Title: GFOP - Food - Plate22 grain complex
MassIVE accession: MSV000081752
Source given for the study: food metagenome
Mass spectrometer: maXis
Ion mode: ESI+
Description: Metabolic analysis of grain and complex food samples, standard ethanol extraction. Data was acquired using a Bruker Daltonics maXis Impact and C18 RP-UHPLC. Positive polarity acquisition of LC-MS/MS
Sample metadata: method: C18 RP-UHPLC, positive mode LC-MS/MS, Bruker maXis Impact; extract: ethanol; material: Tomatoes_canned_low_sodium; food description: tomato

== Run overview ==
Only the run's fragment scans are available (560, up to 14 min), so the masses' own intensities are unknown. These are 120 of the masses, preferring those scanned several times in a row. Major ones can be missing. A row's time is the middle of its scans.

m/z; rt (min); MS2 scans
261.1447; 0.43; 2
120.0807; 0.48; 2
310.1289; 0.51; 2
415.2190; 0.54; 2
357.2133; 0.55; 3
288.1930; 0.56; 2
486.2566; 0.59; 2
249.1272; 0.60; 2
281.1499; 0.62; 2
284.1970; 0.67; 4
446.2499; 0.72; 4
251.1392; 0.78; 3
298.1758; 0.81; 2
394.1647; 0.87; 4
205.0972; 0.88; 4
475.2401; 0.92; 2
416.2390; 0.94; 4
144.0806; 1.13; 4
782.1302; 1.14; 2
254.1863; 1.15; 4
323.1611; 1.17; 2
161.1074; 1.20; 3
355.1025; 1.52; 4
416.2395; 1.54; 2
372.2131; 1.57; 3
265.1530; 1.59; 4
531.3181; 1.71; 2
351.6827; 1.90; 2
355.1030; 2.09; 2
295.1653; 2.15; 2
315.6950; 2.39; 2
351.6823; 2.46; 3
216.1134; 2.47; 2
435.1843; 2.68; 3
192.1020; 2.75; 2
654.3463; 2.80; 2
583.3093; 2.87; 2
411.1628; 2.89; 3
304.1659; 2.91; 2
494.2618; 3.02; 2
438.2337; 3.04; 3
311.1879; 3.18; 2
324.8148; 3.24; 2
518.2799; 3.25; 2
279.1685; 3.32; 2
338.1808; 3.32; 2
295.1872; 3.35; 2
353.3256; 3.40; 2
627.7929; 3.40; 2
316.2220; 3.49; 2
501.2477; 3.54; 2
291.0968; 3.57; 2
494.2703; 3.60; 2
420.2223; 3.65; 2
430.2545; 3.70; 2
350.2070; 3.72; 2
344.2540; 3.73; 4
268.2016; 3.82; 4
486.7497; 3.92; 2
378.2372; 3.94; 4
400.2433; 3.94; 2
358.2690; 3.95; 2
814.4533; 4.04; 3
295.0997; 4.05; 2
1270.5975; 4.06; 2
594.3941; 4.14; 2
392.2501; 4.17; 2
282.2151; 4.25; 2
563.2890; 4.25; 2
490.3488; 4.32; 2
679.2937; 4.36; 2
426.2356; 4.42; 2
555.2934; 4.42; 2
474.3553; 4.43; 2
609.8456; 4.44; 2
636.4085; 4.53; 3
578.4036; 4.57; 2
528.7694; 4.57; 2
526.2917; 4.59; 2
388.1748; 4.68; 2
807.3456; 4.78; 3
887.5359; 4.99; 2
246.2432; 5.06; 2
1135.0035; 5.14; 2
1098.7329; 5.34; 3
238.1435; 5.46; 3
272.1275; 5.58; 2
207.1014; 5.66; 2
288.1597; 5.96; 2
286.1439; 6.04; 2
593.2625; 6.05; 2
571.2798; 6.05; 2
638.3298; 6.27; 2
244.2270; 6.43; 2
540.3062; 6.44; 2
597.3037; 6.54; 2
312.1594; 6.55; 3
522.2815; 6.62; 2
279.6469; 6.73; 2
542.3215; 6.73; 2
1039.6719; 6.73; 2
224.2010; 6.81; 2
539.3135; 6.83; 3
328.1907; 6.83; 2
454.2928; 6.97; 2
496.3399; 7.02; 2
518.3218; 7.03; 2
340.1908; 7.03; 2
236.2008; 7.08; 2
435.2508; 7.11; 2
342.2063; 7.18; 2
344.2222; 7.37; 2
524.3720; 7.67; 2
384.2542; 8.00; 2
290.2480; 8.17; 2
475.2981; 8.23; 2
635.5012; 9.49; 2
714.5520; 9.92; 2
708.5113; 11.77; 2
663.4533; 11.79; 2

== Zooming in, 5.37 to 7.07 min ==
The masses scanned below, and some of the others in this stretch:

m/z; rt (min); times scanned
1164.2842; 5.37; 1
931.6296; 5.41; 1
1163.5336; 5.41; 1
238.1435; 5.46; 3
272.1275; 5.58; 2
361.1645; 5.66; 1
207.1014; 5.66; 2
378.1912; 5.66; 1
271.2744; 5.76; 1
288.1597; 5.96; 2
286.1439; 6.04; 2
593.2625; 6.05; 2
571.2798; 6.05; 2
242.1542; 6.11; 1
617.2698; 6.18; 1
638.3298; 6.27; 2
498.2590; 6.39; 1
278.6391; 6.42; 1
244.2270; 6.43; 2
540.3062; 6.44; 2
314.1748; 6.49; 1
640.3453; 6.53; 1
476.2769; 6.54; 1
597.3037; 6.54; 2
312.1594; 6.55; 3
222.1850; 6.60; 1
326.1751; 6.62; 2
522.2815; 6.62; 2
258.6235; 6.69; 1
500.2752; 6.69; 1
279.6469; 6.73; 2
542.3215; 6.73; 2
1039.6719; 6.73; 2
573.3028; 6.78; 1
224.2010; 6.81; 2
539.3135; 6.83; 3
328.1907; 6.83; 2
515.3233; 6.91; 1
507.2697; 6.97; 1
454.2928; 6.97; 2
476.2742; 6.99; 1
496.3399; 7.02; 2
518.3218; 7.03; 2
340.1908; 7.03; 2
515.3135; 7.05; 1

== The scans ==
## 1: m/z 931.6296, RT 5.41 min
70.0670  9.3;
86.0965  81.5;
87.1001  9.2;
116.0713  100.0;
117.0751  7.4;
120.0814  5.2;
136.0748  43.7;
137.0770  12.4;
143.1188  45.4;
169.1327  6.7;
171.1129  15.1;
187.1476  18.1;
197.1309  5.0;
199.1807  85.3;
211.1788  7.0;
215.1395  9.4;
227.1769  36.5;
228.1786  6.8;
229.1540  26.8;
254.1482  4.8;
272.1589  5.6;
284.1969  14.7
Fragments with one fitting formula: 116.0713 C5H10NO2+, 86.0965 C5H12N+. Often a marker: 86.0965 (leucine or isoleucine immonium); isomers are possible.

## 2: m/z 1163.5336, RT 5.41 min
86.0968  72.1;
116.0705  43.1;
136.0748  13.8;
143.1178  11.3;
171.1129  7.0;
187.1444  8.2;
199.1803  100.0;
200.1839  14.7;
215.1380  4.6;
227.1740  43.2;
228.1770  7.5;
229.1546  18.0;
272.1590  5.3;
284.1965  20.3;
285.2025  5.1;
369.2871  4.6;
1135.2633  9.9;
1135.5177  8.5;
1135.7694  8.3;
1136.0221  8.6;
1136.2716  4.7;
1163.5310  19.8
Fragments with one fitting formula: 143.1178 C7H15N2O+, 116.0705 C5H10NO2+, 86.0968 C5H12N+. Often a marker: 86.0968 (leucine or isoleucine immonium); isomers are possible.

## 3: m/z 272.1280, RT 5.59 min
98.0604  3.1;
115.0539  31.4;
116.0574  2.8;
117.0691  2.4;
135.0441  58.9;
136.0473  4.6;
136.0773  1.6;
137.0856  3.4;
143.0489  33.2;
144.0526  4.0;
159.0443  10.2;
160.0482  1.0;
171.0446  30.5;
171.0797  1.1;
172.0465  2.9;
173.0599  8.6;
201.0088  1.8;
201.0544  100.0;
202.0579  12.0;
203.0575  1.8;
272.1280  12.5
[M+H]+ of Piperyline (C16H17NO3); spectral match. O=C(C=CC=Cc1ccc2c(c1)OCO2)N1CCCC1. Class: Organoheterocyclic compounds > Benzodioxoles.
Fragment ions: 98.0604: C5H8NO+ (piece *C(=O)N1CCCC1); 115.0539: C9H7+; 117.0691: C9H9+; 135.0441: C8H7O2+; 143.0489: C10H7O+; 159.0443: C10H7O2+; 171.0446: C11H7O2+; 173.0599: C11H9O2+ (piece *C=CC=Cc1ccc2c(c1)OCO2); 201.0544: C12H9O3+ (piece *C(=O)C=CC=Cc1ccc2c(c1)OCO2); 272.1280: C16H18NO3+ precursor

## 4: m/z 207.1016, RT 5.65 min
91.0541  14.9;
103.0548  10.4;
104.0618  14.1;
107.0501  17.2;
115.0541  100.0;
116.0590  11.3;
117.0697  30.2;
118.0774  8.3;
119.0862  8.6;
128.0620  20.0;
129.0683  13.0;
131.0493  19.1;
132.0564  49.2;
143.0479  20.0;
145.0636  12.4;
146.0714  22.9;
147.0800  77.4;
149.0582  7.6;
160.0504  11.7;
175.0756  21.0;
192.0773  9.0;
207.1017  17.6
The ion is C12H15O3+.
Fragment ions: 91.0541: C7H7+; 103.0548: C8H7+; 104.0618: C8H8+•; 115.0541: C9H7+ (loss of C3H8O3); 117.0697: C9H9+ (loss of C3H6O3); 119.0862: C9H11+ (loss of C3H4O3); 128.0620: C10H8+•; 131.0493: C9H7O+ (loss of C3H8O2); 132.0564: C9H8O+•; 145.0636: C10H9O+ (loss of C2H6O2); 147.0800: C10H11O+ (loss of C2H4O2); 175.0756: C11H11O2+ (loss of CH4O); 207.1017: C12H15O3+ precursor

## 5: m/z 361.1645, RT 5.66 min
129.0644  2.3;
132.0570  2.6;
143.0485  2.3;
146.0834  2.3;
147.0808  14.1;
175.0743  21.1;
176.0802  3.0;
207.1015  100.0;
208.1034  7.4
Likely formula C20H24O6 ([M+H]+, ion C20H25O6+).
Fragment ions: 147.0808: C10H11O+; 175.0743: C11H11O2+; 207.1015: C12H15O3+
Possible structures for C20H24O6 [M+H]+ (probability): 0.25 COc1cc(C2CC(C)c3cc(OC)c(O)c(OC)c32)cc(OC)c1O; 0.10 COc1cc(C2CCCc3cc(OC)c(O)c(OC)c32)cc(OC)c1O (in silico); 0.65 other

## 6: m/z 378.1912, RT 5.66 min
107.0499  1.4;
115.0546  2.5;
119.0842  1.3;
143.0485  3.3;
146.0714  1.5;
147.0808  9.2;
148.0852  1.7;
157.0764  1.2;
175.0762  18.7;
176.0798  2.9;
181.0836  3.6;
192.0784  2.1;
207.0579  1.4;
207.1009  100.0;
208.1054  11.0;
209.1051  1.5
Elutes with scan 5, and the two masses fit one molecule, C20H24O6, as [M+H]+ there and [M+NH4]+ here. The ion is then C20H28NO6+.
Fragment ions: 147.0808: C10H11O+; 207.1009: C12H15O3+
Possible structures for C20H24O6 [M+NH4]+ (probability): 0.18 COc1cc(C2CC(C)c3cc(OC)c(O)c(OC)c32)cc(OC)c1O; 0.09 COc1cc(C=CC(C)c2cc(OC)c(O)c(OC)c2)cc(OC)c1O; 0.03 COc1cc(C2CCCc3cc(OC)c(O)c(OC)c32)cc(OC)c1O (in silico); 0.70 other

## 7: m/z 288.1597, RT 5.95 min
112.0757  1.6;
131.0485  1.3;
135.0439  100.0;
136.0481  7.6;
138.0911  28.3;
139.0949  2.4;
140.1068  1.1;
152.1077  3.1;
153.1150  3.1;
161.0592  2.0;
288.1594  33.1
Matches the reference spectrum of Piperanine. Formula C17H21NO3, ion [M+H]+, structure O=C(C=CCCc1ccc2c(c1)OCO2)N1CCCCC1. Compound class: Organoheterocyclic compounds / Benzodioxoles.
Fragment ions: 131.0485: C9H7O+; 135.0439: C8H7O2+ methylenedioxybenzyl or methoxybenzoyl; 138.0911: C8H12NO+ (piece *C=CC(=O)N1CCCCC1); 140.1068: C8H14NO+ (piece *C=CC(=O)N1CCCCC1); 152.1077: C9H14NO+ (piece *CC=CC(=O)N1CCCCC1); 161.0592: C10H9O2+; 288.1594: C17H22NO3+ precursor

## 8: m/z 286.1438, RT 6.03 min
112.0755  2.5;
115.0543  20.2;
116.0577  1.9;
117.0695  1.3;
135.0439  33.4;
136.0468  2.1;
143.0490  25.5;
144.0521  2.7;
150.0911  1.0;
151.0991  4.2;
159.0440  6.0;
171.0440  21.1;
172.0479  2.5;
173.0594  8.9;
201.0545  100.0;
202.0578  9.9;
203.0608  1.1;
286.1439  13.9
[M+H]+, C17H19NO3, O=C(C=CC=Cc1ccc2c(c1)OCO2)N1CCCCC1, Piperine [level 2]. Belongs to Alkaloids and derivatives.
Fragment ions: 112.0755: C6H10NO+ (piece *C(=O)N1CCCCC1); 115.0543: C9H7+; 117.0695: C9H9+; 135.0439: C8H7O2+; 143.0490: C10H7O+; 150.0911: C9H12NO+; 159.0440: C10H7O2+; 171.0440: C11H7O2+; 173.0594: C11H9O2+ (piece *C=CC=Cc1ccc2c(c1)OCO2); 201.0545: C12H9O3+ (piece *C(=O)C=CC=Cc1ccc2c(c1)OCO2); 286.1439: C17H20NO3+ precursor

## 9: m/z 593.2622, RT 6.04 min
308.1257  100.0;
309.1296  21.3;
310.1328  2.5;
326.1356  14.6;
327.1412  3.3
Appears at about the same time as scan 8, and together they fit one molecule, C17H19NO3, as [M+H]+ there and [2M+Na]+ here. So this ion is probably C34H38N2NaO6+.
Fragment ions: 308.1257: C17H19NNaO3+; 326.1356: C17H21NNaO4+

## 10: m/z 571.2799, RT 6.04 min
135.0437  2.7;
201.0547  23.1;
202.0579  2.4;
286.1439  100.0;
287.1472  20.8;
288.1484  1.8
Appears at about the same time as scan 8, and together they fit one molecule, C17H19NO3, as [M+H]+ there and [2M+H]+ here. The ion is then C34H39N2O6+.
Fragment ions: 201.0547: C12H9O3+; 286.1439: C17H20NO3+

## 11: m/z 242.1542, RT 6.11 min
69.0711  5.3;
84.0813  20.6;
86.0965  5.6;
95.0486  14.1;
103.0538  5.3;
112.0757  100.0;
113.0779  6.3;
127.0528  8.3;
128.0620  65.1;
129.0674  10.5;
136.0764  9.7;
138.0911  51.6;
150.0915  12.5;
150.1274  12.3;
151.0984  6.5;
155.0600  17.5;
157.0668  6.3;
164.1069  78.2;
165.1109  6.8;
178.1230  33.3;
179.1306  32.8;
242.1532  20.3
The ion is C16H20NO+. Class: Piperidines.
Fragment ions: 84.0813: C5H10N+; 86.0965: C5H12N+; 95.0486: C6H7O+; 103.0538: C8H7+; 112.0757: C6H10NO+; 128.0620: C10H8+•; 136.0764: C8H10NO+; 138.0911: C8H12NO+; 150.0915: C9H12NO+ (loss of C7H8); 150.1274: C10H16N+ (loss of C6H4O); 164.1069: C10H14NO+ (loss of C6H6); 178.1230: C11H16NO+ (loss of C5H4); 179.1306: C11H17NO+•; 242.1532: C16H20NO+ precursor

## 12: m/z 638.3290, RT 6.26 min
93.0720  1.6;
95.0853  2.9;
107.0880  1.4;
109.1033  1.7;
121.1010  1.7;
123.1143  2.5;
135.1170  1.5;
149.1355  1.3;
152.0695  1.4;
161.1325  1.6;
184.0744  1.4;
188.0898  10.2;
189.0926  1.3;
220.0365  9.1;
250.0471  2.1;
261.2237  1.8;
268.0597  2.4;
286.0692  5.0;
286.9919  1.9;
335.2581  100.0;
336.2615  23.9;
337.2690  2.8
The ion is C29H53NO12P+. Class: Glycerophospholipids.
Fragment ions: 220.0365: C7H11NO5P+; 335.2581: C21H35O3+

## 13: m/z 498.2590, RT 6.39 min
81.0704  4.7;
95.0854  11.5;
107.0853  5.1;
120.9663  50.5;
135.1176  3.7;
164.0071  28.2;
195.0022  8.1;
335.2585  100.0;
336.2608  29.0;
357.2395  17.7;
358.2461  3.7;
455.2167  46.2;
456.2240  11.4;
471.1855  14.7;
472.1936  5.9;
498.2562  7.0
Tentatively the lipid LPE 18:3 (C23H42NO7P, [M+Na]+).
Fragment ions: 81.0704: C6H9+; 95.0854: C7H11+; 107.0853: C8H11+; 164.0071: C2H8NNaO4P+; 195.0022: C3H9NaO6P+; 335.2585: C21H35O3+; 455.2167: C21H37NaO7P+ (loss of C2H5N); 498.2562: C23H42NNaO7P+ precursor

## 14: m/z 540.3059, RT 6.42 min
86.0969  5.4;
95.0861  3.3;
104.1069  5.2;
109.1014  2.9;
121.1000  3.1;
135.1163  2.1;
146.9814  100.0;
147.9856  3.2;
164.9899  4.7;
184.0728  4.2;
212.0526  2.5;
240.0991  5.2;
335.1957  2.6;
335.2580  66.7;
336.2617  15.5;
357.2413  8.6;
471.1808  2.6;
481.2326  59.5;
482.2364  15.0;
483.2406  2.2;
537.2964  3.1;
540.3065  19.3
Likely formula C26H48NO7P ([M+Na]+, ion C26H48NNaO7P+). Class: Glycerophospholipids.
Fragment ions: 86.0969: C5H12N+; 104.1069: C5H14NO+; 146.9814: C2H5NaO4P+; 335.2580: C21H35O3+; 481.2326: C23H39NaO7P+ (loss of C3H9N)

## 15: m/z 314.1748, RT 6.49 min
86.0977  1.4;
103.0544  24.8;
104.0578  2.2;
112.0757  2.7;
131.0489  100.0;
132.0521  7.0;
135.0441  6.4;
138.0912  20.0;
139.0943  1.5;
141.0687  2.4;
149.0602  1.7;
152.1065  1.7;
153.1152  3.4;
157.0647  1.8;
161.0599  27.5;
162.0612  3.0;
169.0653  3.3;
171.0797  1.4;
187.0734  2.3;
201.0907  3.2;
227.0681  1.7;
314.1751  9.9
The ion is C19H24NO3+. Class: Benzodioxoles.
Fragment ions: 103.0544: C8H7+; 131.0489: C9H7O+; 135.0441: C8H7O2+; 138.0912: C8H12NO+; 161.0599: C10H9O2+; 314.1751: C19H24NO3+ precursor

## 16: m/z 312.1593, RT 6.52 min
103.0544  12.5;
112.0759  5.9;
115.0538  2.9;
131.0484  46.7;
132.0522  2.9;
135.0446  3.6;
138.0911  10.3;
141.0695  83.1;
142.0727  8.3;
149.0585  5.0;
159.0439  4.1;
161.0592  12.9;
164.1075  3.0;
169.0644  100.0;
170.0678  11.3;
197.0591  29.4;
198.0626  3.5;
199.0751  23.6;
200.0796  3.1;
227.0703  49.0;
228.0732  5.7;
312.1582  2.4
Likely Piperettine, O=C(C=CC=CC=Cc1ccc2c(c1)OCO2)N1CCCCC1 (C19H21NO3, [M+H]+). Class: Benzodioxoles.
Fragment ions: 103.0544: C8H7+; 112.0759: C6H10NO+ (piece *C(=O)N1CCCCC1); 131.0484: C9H7O+; 138.0911: C8H12NO+ (piece *C=CC(=O)N1CCCCC1); 141.0695: C11H9+; 149.0585: C9H9O2+ (piece *C=Cc1ccc2c(c1)OCO2); 159.0439: C10H7O2+; 161.0592: C10H9O2+; 169.0644: C12H9O+; 197.0591: C13H9O2+; 199.0751: C13H11O2+ (piece *C=CC=CC=Cc1ccc2c(c1)OCO2); 227.0703: C14H11O3+ (piece *C(=O)C=CC=CC=Cc1ccc2c(c1)OCO2); 312.1582: C19H22NO3+ precursor
Possible structures for C19H21NO3 [M+H]+ (probability): 0.71 Piperettine, O=C(C=CC=CC=Cc1ccc2c(c1)OCO2)N1CCCCC1; 0.29 other

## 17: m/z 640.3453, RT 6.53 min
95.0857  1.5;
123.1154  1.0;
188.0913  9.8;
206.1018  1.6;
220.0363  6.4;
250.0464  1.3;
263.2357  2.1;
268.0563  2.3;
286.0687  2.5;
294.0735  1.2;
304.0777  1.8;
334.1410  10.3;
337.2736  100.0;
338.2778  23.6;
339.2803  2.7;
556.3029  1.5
The ion is C29H55NO12P+. Class: Glycerophospholipids.
Fragment ions: 188.0913: C8H14NO4+; 220.0363: C7H11NO5P+; 334.1410: C14H25NO6P+; 337.2736: C21H37O3+

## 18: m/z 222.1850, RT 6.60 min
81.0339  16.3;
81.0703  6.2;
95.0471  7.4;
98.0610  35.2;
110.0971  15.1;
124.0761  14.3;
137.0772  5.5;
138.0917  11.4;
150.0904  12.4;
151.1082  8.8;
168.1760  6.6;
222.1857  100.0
Best ion formula, uncertain: C14H24NO+. The call may need more than this one scan.
Fragment ions: 81.0339: C5H5O+; 81.0703: C6H9+; 110.0971: C7H12N+; 124.0761: C7H10NO+ (loss of C7H14); 138.0917: C8H12NO+ (loss of C6H12); 150.0904: C9H12NO+ (loss of C5H12); 222.1857: C14H24NO+ precursor

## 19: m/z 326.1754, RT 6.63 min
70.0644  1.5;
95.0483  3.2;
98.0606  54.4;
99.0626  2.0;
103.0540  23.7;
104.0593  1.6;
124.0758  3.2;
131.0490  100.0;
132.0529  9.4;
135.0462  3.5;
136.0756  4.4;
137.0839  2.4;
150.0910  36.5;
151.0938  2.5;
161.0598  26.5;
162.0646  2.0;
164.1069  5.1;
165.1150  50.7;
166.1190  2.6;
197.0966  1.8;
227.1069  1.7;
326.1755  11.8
The ion is C20H24NO3+. Class: Benzodioxoles.
Fragment ions: 98.0606: C5H8NO+; 103.0540: C8H7+; 131.0490: C9H7O+; 136.0756: C8H10NO+; 150.0910: C9H12NO+; 161.0598: C10H9O2+; 164.1069: C10H14NO+; 165.1150: C10H15NO+•; 326.1755: C20H24NO3+ precursor

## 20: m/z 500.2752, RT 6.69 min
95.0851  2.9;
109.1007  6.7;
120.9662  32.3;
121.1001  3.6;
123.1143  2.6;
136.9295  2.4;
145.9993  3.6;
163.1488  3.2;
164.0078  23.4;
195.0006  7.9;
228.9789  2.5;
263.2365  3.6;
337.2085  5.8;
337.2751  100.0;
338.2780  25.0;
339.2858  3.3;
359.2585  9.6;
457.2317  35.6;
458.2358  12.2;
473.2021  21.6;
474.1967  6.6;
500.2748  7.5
Lipid LPE 18:2 (C23H44NO7P, [M+Na]+); chains and positions are not fixed.
Fragment ions: 109.1007: C8H13+; 164.0078: C2H8NNaO4P+; 457.2317: C21H39NaO7P+ (loss of C2H5N); 500.2748: C23H44NNaO7P+ precursor

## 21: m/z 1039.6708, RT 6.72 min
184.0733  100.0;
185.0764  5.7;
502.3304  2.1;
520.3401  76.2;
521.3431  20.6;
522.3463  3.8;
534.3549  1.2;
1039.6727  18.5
Best ion formula, uncertain: C52H101N2O14P2+. Class: Glycerophospholipids.
Fragment ions: 184.0733: C5H15NO4P+; 1039.6727: C52H101N2O14P2+ precursor

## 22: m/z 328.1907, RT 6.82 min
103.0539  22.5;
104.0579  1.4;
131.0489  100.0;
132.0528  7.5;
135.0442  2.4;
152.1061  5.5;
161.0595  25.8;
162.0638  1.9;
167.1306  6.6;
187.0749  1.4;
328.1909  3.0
The ion is C20H26NO3+. Class: Benzodioxoles.
Fragment ions: 103.0539: C8H7+; 131.0489: C9H7O+; 152.1061: C9H14NO+; 161.0595: C10H9O2+; 328.1909: C20H26NO3+ precursor

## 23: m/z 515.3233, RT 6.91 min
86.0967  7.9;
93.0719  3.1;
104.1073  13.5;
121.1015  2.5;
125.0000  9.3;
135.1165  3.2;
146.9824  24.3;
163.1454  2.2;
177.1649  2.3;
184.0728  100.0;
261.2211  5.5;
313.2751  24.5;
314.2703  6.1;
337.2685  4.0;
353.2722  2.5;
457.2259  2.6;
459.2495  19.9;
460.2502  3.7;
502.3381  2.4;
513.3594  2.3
Fragments with one fitting formula: 104.1073 C5H14NO+, 86.0967 C5H12N+.

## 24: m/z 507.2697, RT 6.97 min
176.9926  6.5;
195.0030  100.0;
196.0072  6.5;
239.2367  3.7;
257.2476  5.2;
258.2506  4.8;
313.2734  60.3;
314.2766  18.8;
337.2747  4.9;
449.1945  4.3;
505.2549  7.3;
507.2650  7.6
Probably LPG 16:0, C22H45O9P, as [M+Na]+.
Fragment ions: 176.9926: C3H7NaO5P+; 195.0030: C3H9NaO6P+; 257.2476: C16H33O2+; 313.2734: C19H37O3+; 337.2747: C21H37O3+; 507.2650: C22H45NaO9P+ precursor

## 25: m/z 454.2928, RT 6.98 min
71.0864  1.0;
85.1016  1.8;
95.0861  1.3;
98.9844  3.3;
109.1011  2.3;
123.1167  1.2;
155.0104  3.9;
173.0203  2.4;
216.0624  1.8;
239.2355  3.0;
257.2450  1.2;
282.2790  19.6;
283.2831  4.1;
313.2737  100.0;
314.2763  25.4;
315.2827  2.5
lysophosphatidylethanolamine; LPE 16:0; C21H44NO7P; [M+H]+.
Fragment ions: 282.2790: C18H36NO+; 313.2737: C19H37O3+

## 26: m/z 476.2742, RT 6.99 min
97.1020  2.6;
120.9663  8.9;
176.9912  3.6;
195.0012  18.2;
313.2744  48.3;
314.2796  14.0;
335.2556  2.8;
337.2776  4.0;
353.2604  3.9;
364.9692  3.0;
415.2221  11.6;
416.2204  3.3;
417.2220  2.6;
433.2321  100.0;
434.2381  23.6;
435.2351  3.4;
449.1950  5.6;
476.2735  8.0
Comes out with scan 25, and the two masses fit one molecule, C21H44NO7P, as [M+H]+ there and [M+Na]+ here. [M+Na]+ of C21H44NO7P. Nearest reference: LPE 16:0; the fit is partial. Belongs to lysophosphatidylethanolamine.
Fragment ions: 176.9912: C3H7NaO5P+; 313.2744: C19H37O3+; 335.2556: C19H36NaO3+; 415.2221: C19H37NaO6P+ (loss of C2H7NO); 433.2321: C19H39NaO7P+ (loss of C2H5N); 476.2735: C21H44NNaO7P+ precursor

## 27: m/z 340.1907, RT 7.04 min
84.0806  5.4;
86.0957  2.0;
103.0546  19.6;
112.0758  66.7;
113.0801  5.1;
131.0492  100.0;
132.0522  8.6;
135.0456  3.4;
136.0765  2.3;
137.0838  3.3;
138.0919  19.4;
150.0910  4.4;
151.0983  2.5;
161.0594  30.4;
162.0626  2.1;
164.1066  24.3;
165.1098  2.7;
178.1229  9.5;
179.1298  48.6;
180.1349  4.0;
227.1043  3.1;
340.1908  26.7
The ion is C21H26NO3+. Class: Benzodioxoles.
Fragment ions: 84.0806: C5H10N+; 103.0546: C8H7+; 112.0758: C6H10NO+; 131.0492: C9H7O+; 138.0919: C8H12NO+; 150.0910: C9H12NO+; 161.0594: C10H9O2+; 164.1066: C10H14NO+; 178.1229: C11H16NO+; 179.1298: C11H17NO+•; 340.1908: C21H26NO3+ precursor

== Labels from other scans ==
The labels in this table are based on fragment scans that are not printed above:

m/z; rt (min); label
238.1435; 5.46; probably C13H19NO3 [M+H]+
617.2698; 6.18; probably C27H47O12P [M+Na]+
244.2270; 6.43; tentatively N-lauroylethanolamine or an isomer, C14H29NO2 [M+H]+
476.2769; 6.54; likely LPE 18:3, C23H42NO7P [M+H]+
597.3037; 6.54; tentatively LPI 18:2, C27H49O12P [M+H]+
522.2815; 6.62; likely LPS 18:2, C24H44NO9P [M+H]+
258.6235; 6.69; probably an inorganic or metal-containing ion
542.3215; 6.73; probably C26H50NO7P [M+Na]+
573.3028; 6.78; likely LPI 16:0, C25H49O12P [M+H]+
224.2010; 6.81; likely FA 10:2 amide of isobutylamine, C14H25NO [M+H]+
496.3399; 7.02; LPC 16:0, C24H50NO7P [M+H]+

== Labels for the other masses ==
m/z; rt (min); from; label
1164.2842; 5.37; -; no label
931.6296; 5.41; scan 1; no label
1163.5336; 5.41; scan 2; no label
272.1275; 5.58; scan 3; putatively Piperyline, C16H17NO3 [M+H]+
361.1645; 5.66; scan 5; probably C20H24O6 [M+H]+
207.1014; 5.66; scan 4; C12H15O3+
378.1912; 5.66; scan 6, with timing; probably [M+NH4]+ of the molecule that gives 361.1645 (C20H24O6)
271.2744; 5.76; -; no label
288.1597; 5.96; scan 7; putatively Piperanine, C17H21NO3 [M+H]+
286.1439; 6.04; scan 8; putatively Piperine, C17H19NO3 [M+H]+
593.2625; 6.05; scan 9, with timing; probably [2M+Na]+ of the molecule that gives 286.1439 (putatively Piperine)
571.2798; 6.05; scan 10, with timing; probably [2M+H]+ of the molecule that gives 286.1439 (putatively Piperine)
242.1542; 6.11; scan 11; C16H20NO+
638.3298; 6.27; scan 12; C29H53NO12P+
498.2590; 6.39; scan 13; tentatively LPE 18:3, C23H42NO7P [M+Na]+
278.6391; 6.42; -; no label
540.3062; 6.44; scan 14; probably C26H48NO7P [M+Na]+
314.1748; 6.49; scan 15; C19H24NO3+
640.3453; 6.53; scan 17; C29H55NO12P+
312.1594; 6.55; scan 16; likely Piperettine, C19H21NO3 [M+H]+
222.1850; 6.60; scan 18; tentatively C14H24NO+
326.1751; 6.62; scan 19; C20H24NO3+
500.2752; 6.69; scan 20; LPE 18:2, C23H44NO7P [M+Na]+
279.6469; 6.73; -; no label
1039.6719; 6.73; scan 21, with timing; probably [2M+H]+ of the molecule that gives 542.3215 (C26H50NO7P)
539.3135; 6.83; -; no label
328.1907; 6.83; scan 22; C20H26NO3+
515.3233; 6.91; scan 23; no label
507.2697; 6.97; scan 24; likely LPG 16:0, C22H45O9P [M+Na]+
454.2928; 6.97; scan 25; LPE 16:0, C21H44NO7P [M+H]+
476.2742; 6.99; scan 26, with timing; probably [M+Na]+ of the molecule that gives 454.2928 (LPE 16:0)
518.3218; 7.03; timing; probably [M+Na]+ of the molecule that gives 496.3399 (LPC 16:0)
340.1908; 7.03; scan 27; C21H26NO3+
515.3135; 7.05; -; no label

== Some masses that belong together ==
- At 5.66 min, 2 masses probably come from one molecule, C20H24O6: 361.1645 [M+H]+ and 378.1912 [M+NH4]+.
- At 6.04 min, 3 masses probably come from one molecule, putatively Piperine (C17H19NO3): 286.1439 [M+H]+, 571.2798 [2M+H]+ and 593.2625 [2M+Na]+.
- At 6.73 min, 2 masses probably come from one molecule, C26H50NO7P: 542.3215 [M+Na]+ and 1039.6719 [2M+H]+.
- At 6.97 min, 2 masses probably come from one molecule, LPE 16:0 (C21H44NO7P): 454.2928 [M+H]+ and 476.2742 [M+Na]+.
- At 7.02 min, 2 masses probably come from one molecule, LPC 16:0 (C24H50NO7P): 496.3399 [M+H]+ and 518.3218 [M+Na]+.